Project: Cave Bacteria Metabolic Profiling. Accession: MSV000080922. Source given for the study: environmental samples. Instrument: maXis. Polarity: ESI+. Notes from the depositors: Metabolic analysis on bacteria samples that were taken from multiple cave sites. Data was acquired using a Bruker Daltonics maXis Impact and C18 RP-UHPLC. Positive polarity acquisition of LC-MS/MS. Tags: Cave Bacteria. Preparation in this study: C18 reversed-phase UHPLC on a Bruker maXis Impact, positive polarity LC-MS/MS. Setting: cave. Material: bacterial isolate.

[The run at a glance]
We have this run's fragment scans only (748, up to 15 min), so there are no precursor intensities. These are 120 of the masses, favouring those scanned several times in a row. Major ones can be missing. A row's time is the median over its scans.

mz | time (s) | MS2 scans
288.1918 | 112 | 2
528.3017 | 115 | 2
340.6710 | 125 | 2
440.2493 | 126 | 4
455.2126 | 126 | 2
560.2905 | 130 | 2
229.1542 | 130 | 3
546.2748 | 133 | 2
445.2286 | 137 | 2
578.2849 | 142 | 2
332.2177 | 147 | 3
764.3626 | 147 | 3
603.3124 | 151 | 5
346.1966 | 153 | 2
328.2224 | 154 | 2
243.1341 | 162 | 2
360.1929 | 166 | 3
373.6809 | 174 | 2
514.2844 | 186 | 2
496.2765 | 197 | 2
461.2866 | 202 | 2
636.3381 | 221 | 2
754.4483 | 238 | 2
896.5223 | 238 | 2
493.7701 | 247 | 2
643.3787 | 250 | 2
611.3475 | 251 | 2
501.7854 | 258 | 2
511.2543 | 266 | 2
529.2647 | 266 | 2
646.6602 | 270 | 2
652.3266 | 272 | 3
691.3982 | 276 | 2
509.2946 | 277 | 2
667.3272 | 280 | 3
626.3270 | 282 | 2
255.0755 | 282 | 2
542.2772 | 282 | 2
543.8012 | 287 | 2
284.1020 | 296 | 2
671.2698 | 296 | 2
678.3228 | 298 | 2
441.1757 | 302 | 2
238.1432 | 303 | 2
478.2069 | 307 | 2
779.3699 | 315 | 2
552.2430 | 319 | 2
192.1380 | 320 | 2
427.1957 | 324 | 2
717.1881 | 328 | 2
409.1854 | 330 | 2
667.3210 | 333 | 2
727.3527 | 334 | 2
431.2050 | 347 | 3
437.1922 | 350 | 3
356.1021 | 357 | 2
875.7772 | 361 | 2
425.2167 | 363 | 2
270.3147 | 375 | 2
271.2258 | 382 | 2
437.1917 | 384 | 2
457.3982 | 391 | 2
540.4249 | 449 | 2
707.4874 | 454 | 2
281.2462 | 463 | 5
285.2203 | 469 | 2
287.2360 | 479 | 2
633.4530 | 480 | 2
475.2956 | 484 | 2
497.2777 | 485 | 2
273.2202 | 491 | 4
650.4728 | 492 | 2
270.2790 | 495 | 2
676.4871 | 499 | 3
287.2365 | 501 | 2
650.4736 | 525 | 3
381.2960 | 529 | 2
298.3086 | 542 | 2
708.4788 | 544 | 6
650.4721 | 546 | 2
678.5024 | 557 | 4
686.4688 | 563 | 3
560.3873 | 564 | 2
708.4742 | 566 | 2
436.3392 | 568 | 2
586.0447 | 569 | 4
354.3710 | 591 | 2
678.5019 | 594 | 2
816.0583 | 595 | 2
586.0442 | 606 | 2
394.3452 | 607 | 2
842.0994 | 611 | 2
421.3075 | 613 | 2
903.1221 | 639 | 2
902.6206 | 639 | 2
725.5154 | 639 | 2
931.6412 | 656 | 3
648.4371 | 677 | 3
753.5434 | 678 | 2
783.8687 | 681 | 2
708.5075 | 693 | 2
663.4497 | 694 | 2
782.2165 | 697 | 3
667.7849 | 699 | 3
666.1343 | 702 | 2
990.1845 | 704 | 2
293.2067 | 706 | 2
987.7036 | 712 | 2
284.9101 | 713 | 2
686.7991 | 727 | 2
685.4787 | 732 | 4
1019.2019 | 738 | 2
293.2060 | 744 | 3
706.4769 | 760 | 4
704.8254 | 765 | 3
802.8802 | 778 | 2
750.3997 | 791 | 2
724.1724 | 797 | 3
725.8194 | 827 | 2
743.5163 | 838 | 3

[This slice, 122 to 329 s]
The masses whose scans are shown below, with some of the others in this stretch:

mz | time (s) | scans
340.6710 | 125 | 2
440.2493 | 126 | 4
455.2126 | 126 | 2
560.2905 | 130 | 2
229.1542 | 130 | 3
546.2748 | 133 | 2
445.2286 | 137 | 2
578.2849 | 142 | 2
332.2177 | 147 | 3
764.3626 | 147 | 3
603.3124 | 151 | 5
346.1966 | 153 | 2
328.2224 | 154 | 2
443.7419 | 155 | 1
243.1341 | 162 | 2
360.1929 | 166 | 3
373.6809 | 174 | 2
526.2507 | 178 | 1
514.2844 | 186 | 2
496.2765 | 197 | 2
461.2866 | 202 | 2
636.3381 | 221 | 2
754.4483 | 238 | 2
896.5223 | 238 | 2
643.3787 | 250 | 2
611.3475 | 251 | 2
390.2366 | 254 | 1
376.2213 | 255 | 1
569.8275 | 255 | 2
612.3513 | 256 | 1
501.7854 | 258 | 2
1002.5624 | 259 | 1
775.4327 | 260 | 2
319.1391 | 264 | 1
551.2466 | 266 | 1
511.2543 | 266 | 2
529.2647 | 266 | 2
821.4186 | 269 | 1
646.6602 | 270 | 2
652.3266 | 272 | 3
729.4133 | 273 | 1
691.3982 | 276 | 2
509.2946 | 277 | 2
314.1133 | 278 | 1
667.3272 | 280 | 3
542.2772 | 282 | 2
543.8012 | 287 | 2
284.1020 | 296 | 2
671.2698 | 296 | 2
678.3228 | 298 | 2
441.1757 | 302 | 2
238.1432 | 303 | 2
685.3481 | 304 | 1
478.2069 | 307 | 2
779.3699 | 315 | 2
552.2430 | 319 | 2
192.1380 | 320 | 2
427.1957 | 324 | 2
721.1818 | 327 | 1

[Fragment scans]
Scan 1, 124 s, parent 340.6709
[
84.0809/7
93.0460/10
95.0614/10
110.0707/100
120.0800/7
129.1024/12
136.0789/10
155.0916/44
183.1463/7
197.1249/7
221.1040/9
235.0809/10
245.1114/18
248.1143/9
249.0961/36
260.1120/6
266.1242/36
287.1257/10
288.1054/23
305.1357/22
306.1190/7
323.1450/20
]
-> Low-mass fragments fit 95.0614 C5H7N2+, 84.0809 C5H10N+.

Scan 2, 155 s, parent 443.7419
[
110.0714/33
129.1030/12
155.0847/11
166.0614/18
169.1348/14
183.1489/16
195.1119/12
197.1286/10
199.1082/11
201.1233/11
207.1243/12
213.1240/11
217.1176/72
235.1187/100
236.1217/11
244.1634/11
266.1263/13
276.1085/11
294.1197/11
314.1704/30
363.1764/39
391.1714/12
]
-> Unknown.

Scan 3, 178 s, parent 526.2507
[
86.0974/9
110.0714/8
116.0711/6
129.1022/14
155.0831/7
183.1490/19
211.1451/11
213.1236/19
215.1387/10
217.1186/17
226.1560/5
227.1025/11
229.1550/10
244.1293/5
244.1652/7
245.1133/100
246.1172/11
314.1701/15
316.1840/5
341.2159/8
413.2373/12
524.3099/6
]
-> Low-mass fragments fit 116.0711 C5H10NO2+, 86.0974 C5H12N+.

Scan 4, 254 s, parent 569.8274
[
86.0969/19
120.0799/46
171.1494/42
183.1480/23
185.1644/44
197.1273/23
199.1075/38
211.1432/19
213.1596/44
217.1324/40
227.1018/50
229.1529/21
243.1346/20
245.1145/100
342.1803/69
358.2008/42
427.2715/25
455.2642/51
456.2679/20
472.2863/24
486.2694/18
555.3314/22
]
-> Low-mass fragments fit 86.0969 C5H12N+. Often a marker: 86.0969 (leucine or isoleucine immonium); isomers are possible.

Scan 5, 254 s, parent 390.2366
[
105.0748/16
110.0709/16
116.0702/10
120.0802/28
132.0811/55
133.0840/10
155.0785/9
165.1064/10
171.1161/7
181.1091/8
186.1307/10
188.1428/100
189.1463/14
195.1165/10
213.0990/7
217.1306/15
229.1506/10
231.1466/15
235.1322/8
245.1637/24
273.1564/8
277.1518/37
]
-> Ion formula probably C21H32N3O4+. This scan alone may not settle the call.

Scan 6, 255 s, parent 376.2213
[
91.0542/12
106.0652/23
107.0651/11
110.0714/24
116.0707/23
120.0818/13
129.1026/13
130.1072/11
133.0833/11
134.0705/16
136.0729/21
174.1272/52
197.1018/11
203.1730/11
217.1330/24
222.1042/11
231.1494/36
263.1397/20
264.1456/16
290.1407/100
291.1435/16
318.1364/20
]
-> Ion formula probably C20H30N3O4+. This scan alone may not settle the call.

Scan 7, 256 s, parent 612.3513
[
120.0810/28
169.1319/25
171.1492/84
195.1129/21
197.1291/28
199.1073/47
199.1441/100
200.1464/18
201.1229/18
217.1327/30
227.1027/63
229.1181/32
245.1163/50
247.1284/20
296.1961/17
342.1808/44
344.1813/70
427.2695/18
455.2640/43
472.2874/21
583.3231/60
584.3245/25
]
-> Unknown.

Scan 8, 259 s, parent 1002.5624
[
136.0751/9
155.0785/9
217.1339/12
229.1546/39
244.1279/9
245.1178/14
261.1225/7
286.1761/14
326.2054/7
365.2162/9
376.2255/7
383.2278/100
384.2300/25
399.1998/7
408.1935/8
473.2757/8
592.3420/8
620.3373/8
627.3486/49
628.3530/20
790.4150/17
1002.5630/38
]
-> Peaks explained: 217.1339 C13H17N2O+, 136.0751 C8H10NO+. Ion C52H76N9O11+, likely [M+H]+ of C52H75N9O11; structure open.

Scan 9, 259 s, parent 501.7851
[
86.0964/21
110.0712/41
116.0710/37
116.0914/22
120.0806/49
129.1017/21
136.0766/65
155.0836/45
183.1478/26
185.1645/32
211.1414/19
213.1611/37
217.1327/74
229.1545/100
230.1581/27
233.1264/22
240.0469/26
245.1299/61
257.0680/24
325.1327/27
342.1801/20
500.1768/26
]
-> Low-mass fragments fit 116.0710 C5H10NO2+, 86.0964 C5H12N+. Often a marker: 86.0964 (leucine or isoleucine immonium); isomers are possible.

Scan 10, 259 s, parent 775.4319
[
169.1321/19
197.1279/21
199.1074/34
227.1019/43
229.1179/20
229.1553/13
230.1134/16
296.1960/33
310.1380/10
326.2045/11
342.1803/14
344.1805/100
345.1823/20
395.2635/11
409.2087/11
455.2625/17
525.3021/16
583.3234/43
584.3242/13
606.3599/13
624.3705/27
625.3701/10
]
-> Ion formula probably C40H60N6NaO8+. Another ion of the same compound would help confirm this.

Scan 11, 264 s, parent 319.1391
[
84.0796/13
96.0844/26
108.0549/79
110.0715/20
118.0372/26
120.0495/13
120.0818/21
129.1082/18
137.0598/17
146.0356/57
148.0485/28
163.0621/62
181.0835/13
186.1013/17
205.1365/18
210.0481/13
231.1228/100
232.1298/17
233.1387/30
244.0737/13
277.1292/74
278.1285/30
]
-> Losses from the precursor: C2H2O to 277.1292, C3H2O3 to 233.1387. Ion formula probably C15H19N4O4+. This scan alone may not settle the call.

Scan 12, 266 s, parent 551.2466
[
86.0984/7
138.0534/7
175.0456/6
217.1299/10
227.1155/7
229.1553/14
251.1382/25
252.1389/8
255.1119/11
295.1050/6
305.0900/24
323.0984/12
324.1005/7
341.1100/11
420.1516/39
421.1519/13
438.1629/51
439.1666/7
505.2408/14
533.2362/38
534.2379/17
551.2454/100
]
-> Losses from the precursor: H2O to 533.2362, CH2O2 to 505.2408. Ion formula probably C27H36N4NaO7+. This scan alone may not settle the call.

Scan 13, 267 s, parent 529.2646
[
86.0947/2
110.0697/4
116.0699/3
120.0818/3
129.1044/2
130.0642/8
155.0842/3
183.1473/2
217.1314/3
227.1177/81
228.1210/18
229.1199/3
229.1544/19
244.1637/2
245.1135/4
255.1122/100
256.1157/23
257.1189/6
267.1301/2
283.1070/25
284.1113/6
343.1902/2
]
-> Ion formula probably C27H37N4O7+. Another ion of the same compound would help confirm this.

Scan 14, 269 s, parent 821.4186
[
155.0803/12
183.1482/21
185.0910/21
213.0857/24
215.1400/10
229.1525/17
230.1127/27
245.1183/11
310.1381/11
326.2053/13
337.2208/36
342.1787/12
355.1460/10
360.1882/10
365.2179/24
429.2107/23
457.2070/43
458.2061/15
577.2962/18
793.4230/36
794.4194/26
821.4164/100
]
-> Losses from the precursor: CO to 793.4230. Fragment formulas: 215.1400 C10H19N2O3+, 183.1482 C10H19N2O+. Ion C41H57N8O10+, likely [M+H]+ of C41H56N8O10; structure open.

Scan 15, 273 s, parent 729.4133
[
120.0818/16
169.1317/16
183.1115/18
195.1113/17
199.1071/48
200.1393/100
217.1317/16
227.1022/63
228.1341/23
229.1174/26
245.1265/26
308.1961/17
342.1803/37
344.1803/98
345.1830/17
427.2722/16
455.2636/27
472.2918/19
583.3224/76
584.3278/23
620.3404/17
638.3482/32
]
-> Losses from the precursor: C3H9NO2 to 638.3482.

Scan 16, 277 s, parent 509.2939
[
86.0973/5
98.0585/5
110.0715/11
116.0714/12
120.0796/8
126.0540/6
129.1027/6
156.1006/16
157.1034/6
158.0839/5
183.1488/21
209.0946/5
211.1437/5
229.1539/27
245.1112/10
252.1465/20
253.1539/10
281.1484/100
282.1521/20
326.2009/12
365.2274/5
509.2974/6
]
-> Ion C25H41N4O7+, likely [M+H]+ of C25H40N4O7; structure open. Class: Polypeptides.

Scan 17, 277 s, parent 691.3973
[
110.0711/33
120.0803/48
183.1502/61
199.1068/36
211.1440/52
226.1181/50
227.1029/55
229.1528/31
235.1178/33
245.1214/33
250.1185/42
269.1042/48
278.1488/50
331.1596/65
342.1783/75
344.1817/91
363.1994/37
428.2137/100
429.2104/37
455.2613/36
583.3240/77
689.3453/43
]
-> Not annotated.

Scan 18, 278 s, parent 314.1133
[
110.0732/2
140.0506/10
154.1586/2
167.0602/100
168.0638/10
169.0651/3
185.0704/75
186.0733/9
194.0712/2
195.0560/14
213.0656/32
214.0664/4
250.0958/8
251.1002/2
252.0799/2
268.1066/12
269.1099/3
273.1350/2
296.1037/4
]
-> Losses from the precursor: CH2O2 to 268.1066, C5H7NO3 to 185.0704. Assigned product ions: 213.0656 C12H9N2O2+, 185.0704 C11H9N2O+, 167.0602 C11H7N2+. Tentatively CC(O)C(NC(=O)c1cc2c(cn1)[nH]c1ccccc12)C(=O)O (C16H15N3O4, [M+H]+).
Structure candidates for C16H15N3O4 [M+H]+, most likely first:
  CC(O)C(NC(=O)c1cc2c(cn1)[nH]c1ccccc12)C(=O)O, p=0.61
  CC(O)C(NC(=O)c1nccc2c1[nH]c1ccccc12)C(=O)O (in silico), p=0.04
  something else, p=0.35

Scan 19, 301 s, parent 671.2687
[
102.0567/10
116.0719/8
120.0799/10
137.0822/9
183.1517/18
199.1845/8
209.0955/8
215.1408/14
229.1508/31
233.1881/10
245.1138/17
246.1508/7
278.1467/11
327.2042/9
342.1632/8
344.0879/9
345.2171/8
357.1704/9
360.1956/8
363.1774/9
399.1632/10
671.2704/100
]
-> Low-mass fragments fit 116.0719 C5H10NO2+, 102.0567 C4H8NO2+.

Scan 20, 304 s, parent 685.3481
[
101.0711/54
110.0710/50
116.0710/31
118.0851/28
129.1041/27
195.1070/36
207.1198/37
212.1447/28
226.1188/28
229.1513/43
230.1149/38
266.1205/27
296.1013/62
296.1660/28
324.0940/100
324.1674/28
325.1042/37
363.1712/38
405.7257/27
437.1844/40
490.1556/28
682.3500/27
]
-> Low-mass fragments fit 129.1041 C6H13N2O+, 118.0851 C5H12NO2+, 116.0710 C5H10NO2+, 101.0711 C4H9N2O+.

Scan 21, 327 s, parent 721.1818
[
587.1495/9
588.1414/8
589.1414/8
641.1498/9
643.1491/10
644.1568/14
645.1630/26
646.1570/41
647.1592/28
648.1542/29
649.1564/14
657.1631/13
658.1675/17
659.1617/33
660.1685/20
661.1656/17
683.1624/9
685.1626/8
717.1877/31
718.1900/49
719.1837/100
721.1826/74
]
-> Losses from the precursor: C2H4O2 to 661.1656, CH2O2 + H2O to 657.1631.

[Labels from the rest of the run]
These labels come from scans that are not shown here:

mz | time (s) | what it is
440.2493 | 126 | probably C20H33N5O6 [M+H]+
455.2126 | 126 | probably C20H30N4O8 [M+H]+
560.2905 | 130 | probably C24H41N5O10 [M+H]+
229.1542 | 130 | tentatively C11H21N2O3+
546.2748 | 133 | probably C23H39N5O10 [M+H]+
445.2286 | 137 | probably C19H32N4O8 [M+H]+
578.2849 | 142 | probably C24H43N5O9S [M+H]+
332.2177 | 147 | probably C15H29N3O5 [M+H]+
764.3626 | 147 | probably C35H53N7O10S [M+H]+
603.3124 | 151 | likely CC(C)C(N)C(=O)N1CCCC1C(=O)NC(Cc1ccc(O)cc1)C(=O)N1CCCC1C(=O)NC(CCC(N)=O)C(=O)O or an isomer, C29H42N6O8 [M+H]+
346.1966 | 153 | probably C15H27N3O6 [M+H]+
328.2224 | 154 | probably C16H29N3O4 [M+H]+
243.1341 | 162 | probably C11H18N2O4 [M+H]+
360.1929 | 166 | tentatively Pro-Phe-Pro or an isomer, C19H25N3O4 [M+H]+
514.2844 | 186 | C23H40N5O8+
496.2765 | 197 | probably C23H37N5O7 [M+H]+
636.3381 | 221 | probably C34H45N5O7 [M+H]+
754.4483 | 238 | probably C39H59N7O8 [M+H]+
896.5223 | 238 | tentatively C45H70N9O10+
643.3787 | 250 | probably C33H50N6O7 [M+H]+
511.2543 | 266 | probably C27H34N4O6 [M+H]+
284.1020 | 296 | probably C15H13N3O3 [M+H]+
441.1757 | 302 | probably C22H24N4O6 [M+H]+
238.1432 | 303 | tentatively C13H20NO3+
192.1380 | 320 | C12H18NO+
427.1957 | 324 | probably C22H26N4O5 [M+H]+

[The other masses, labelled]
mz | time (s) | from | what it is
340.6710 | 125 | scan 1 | not assigned
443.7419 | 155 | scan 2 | not assigned
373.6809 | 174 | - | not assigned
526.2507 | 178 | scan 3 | not assigned
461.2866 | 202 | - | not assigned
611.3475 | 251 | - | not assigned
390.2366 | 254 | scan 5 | tentatively C21H32N3O4+
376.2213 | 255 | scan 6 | tentatively C20H30N3O4+
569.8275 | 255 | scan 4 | not assigned
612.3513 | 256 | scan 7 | not assigned
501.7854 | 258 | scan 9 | not assigned
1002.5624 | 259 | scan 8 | probably C52H75N9O11 [M+H]+
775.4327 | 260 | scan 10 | tentatively C40H60N6NaO8+
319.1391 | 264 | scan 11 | tentatively C15H19N4O4+
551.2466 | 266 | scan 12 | tentatively C27H36N4NaO7+
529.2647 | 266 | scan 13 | tentatively C27H37N4O7+
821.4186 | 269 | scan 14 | probably C41H56N8O10 [M+H]+
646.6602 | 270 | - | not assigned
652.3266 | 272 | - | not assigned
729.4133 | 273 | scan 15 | not assigned
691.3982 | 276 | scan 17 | not assigned
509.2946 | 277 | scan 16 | probably C25H40N4O7 [M+H]+
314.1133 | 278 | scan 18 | tentatively CC(O)C(NC(=O)c1cc2c(cn1)[nH]c1ccccc12)C(=O)O, C16H15N3O4 [M+H]+
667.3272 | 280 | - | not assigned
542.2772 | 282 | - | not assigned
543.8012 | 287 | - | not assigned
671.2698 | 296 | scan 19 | not assigned
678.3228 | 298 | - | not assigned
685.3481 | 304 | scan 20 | not assigned
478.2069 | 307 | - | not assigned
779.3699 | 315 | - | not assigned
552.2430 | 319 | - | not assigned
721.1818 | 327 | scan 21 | not assigned